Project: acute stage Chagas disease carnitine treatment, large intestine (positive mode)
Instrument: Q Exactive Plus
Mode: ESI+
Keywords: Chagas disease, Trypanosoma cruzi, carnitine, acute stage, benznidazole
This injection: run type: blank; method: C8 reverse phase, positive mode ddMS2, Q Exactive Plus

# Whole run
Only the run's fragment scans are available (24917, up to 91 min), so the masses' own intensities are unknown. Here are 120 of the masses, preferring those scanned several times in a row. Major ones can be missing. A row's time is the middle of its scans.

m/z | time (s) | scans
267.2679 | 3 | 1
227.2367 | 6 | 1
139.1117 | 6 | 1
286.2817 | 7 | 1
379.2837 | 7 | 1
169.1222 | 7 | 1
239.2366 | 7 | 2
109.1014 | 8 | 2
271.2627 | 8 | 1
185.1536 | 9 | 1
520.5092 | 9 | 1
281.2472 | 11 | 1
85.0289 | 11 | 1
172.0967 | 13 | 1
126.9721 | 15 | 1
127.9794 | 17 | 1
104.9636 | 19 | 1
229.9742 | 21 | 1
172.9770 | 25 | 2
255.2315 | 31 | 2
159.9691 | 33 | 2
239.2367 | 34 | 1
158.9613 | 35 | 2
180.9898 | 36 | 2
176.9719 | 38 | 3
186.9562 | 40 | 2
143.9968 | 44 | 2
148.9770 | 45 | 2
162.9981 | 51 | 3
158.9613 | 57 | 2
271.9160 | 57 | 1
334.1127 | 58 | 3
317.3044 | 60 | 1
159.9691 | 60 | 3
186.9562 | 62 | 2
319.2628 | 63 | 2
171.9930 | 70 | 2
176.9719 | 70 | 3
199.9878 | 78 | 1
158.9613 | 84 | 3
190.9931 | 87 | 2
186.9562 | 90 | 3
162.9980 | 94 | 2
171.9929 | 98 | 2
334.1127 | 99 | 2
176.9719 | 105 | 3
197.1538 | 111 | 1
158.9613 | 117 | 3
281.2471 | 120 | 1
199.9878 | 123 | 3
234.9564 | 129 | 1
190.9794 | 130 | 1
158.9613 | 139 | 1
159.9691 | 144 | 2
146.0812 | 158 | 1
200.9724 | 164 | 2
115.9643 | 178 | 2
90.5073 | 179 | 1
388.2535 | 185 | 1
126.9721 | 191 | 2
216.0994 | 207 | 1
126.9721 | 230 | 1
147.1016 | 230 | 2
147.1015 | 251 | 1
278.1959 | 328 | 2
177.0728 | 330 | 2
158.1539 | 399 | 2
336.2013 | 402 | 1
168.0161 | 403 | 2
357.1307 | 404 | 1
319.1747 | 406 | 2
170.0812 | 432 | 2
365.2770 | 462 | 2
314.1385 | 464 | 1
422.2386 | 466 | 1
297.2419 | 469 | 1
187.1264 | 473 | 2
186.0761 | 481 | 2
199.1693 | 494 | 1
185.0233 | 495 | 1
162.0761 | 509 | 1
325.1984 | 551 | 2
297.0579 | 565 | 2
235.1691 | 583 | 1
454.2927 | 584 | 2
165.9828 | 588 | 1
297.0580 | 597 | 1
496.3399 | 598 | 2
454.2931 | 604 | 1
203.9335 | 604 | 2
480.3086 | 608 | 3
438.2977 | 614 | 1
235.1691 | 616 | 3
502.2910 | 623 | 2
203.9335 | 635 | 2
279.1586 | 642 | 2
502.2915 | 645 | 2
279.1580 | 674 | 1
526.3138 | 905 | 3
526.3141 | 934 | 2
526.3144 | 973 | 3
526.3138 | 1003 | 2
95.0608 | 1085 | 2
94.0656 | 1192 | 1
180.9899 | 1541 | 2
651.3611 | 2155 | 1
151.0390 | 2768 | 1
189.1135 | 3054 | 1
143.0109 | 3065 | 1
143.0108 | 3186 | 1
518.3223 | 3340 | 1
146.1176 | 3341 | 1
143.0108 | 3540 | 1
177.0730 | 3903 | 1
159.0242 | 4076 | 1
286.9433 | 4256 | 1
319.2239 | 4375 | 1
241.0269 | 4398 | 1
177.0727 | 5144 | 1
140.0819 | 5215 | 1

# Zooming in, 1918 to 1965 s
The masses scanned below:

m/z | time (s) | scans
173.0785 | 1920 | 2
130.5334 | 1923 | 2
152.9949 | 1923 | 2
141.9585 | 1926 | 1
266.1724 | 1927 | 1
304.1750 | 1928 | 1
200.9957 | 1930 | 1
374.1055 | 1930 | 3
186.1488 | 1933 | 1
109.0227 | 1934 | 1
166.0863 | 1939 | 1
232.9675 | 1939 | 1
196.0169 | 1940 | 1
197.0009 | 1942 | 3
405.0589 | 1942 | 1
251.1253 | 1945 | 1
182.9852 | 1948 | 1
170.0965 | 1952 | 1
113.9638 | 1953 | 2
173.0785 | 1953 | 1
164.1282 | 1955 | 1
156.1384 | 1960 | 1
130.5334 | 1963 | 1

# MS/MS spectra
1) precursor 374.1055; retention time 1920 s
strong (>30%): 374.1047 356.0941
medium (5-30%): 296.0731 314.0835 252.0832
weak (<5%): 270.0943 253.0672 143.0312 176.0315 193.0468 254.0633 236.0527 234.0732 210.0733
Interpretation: Ion C13H21NNaO10+, likely [M+Na]+ of C13H21NO10; structure open.

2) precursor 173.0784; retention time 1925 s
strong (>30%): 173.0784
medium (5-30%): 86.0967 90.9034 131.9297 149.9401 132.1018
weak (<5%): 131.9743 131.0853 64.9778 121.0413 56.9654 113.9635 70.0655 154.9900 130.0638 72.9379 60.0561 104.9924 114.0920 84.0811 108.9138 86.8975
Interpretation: Fragments with one fitting formula: 70.0655 C4H8N+. No formula scored well. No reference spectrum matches.

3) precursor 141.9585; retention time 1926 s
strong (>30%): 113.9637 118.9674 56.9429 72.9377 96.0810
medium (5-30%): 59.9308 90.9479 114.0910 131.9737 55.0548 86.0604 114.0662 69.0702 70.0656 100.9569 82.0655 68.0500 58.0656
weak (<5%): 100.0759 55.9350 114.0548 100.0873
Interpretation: Reads as inorganic or metal-containing ion. (p = 0.80)

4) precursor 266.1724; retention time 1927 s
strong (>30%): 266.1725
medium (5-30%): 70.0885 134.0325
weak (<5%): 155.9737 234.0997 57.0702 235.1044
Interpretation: Composition C13H25NNaO3+; not identified further. This ion alone may not settle the call.

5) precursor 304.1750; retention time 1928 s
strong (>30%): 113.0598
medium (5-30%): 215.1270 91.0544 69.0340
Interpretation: [M+NH4]+ of C14H22O6, probably C=C(C)C(=O)OCCOCCOCCOC(=O)C(=C)C. (p = 0.75). Class: Carboxylic acids and derivatives.
Candidates for C14H22O6 [M+NH4]+, with the chance of each: C=C(C)C(=O)OCCOCCOCCOC(=O)C(=C)C: 0.75 | other: 0.25
Peak assignments: 69.0340: C4H5O+ (*C(=O)C(=C)C) | 91.0544: C7H7+ | 113.0598: C6H9O2+ (*CCOC(=O)C(=C)C) | 215.1270: C11H19O4+ (C3H7NO2 lost)

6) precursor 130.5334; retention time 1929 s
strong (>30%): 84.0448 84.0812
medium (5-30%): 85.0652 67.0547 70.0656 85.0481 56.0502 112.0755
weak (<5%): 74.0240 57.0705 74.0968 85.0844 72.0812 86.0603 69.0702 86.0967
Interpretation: No formula scored well. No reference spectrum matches.

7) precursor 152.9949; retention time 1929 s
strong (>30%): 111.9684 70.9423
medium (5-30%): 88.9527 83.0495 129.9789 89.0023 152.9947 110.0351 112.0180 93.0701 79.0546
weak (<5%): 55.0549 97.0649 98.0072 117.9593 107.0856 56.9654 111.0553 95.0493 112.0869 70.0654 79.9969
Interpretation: No formula scored well. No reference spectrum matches.

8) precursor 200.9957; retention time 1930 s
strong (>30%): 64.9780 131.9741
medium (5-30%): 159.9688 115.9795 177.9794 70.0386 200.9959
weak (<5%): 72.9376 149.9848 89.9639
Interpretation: Reads as inorganic or metal-containing ion. (p = 0.80)

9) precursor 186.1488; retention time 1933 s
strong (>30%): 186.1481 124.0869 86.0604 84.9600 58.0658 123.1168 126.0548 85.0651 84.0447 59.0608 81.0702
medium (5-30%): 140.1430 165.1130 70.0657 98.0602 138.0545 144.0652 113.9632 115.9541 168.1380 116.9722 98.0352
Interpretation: Tentative composition C10H20NO2+. (p = 0.69).
Peak assignments: 58.0658: C3H8N+ (C7H12O2 lost) | 70.0657: C4H8N+ (C6H12O2 lost) | 81.0702: C6H9+ (C4H11NO2 lost) | 84.0447: C4H6NO+ (C6H14O lost) | 85.0651: C5H9O+ (C5H11NO lost) | 86.0604: C4H8NO+ (C6H12O lost) | 98.0602: C5H8NO+ (C5H12O lost) | 123.1168: C9H15+ (CH5NO2 lost) | 140.1430: C9H18N+ (CH2O2 lost) | 168.1380: C10H18NO+ (H2O lost) | 186.1481: C10H20NO2+ precursor

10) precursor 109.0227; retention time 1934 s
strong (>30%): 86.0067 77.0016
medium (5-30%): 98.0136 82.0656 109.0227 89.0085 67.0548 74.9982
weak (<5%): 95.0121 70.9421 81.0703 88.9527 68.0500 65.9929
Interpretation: No formula scored well. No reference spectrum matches.

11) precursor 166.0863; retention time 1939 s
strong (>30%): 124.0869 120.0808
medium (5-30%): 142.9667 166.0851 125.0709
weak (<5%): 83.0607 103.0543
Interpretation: Composition C9H12NO2+; not identified further.

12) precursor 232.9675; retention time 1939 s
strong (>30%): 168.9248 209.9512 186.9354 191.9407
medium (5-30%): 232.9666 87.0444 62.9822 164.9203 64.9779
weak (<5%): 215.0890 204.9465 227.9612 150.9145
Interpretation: Reads as inorganic or metal-containing ion. (p = 0.80)

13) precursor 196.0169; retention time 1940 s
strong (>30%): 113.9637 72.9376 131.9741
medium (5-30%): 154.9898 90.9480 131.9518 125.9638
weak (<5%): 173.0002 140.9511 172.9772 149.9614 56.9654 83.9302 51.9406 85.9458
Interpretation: Reads as inorganic or metal-containing ion. (p = 0.80)

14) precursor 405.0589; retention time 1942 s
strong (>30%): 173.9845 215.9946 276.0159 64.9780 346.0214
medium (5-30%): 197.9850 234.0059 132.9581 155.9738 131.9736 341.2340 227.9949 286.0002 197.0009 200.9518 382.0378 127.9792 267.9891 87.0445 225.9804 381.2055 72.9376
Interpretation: Precursor loses C5H7NO3 to 276.0159. Fragments with one fitting formula: 87.0445 C4H7O2+. No formula scored well. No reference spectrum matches.

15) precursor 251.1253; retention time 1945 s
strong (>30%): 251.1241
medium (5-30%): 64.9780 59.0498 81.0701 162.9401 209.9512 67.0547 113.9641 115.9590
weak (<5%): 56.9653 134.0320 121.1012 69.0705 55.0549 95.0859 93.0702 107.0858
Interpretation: Tentative composition C12H20NaO4+. This spectrum alone may not be enough to confirm it.

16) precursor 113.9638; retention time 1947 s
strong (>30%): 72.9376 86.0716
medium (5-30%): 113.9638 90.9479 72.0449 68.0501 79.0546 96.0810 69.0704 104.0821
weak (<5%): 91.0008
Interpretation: Reads as iron adduct ion (FeC2H4NO+). (p = 0.97)

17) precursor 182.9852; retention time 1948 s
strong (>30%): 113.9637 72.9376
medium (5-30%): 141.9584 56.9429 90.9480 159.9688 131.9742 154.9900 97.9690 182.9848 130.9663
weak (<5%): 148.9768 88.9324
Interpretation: Reads as inorganic or metal-containing ion. (p = 0.80)

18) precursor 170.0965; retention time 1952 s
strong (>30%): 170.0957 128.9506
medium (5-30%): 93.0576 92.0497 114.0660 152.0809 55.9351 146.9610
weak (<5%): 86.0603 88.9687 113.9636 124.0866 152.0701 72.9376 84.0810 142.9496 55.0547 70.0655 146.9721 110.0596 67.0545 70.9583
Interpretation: Composition C12H12N+; not identified further.

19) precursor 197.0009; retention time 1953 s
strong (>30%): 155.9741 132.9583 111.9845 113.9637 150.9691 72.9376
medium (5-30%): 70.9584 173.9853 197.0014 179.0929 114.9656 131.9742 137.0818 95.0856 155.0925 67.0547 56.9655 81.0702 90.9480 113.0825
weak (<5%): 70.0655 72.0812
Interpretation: Reads as inorganic or metal-containing ion. (p = 0.80)

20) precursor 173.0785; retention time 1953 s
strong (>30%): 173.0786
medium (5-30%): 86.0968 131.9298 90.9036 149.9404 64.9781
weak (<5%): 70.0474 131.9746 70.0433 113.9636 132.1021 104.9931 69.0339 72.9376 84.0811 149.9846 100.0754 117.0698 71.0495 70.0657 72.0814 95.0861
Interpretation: Fragments with one fitting formula: 100.0754 C5H10NO+. No formula scored well. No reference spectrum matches.

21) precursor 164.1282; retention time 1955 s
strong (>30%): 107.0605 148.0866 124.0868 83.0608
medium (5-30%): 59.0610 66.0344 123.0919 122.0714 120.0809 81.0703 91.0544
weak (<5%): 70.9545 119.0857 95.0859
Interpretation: No formula scored well. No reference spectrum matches.

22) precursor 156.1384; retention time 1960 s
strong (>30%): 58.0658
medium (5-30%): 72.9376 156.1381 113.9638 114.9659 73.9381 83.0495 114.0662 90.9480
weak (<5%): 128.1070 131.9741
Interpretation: [M+H]+ of C9H17NO, probably Triacetonamine, CC1(C)CC(=O)CC(C)(C)N1. (p = 0.88). Class: Piperidines.
Candidates for C9H17NO [M+H]+, with the chance of each: Triacetonamine, CC1(C)CC(=O)CC(C)(C)N1: 0.88 | other: 0.12
Peak assignments: 58.0658: C3H8N+ (C6H10O lost) | 83.0495: C5H7O+ (C4H11N lost) | 128.1070: C7H14NO+ (C2H4 lost) | 156.1381: C9H18NO+ precursor

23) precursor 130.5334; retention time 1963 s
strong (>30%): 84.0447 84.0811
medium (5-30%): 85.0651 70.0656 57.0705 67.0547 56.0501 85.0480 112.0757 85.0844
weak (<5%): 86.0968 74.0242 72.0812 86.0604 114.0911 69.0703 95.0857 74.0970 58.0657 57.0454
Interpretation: No formula scored well. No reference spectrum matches.

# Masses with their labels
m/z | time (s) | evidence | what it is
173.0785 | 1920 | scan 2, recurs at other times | unknown (perhaps background, or a peak's tail)
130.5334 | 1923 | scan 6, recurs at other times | unknown (perhaps background, or a peak's tail)
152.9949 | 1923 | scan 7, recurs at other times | unknown (perhaps background, or a peak's tail)
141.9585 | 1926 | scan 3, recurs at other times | probably an inorganic or metal-containing ion (perhaps background, or a peak's tail)
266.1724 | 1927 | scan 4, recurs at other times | probably C13H25NNaO3+ (perhaps background, or a peak's tail)
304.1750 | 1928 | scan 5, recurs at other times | likely C=C(C)C(=O)OCCOCCOCCOC(=O)C(=C)C, C14H22O6 [M+NH4]+, usually a lab contaminant (perhaps background, or a peak's tail)
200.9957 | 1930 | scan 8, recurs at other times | probably an inorganic or metal-containing ion (perhaps background, or a peak's tail)
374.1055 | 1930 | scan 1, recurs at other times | probably C13H21NO10 [M+Na]+ (perhaps background, or a peak's tail)
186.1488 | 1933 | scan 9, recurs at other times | tentatively C10H20NO2+ (perhaps background, or a peak's tail)
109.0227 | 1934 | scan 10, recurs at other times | unknown (perhaps background, or a peak's tail)
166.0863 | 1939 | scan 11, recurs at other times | probably C9H12NO2+ (perhaps background, or a peak's tail)
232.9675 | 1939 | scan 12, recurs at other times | probably an inorganic or metal-containing ion (perhaps background, or a peak's tail)
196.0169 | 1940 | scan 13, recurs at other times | probably an inorganic or metal-containing ion (perhaps background, or a peak's tail)
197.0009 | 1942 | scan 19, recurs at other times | probably an inorganic or metal-containing ion (perhaps background, or a peak's tail)
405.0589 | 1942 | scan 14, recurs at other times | unknown (perhaps background, or a peak's tail)
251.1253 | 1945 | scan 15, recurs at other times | tentatively C12H20NaO4+ (perhaps background, or a peak's tail)
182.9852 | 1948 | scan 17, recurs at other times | probably an inorganic or metal-containing ion (perhaps background, or a peak's tail)
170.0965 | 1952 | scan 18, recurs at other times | probably C12H12N+ (perhaps background, or a peak's tail)
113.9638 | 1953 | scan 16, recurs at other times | probably an iron adduct ion (perhaps background, or a peak's tail)
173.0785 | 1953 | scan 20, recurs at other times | unknown (perhaps background, or a peak's tail)
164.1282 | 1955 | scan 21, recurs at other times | unknown (perhaps background, or a peak's tail)
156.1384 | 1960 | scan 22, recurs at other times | likely Triacetonamine, C9H17NO [M+H]+, usually a lab contaminant (perhaps background, or a peak's tail)
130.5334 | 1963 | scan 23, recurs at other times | unknown (perhaps background, or a peak's tail)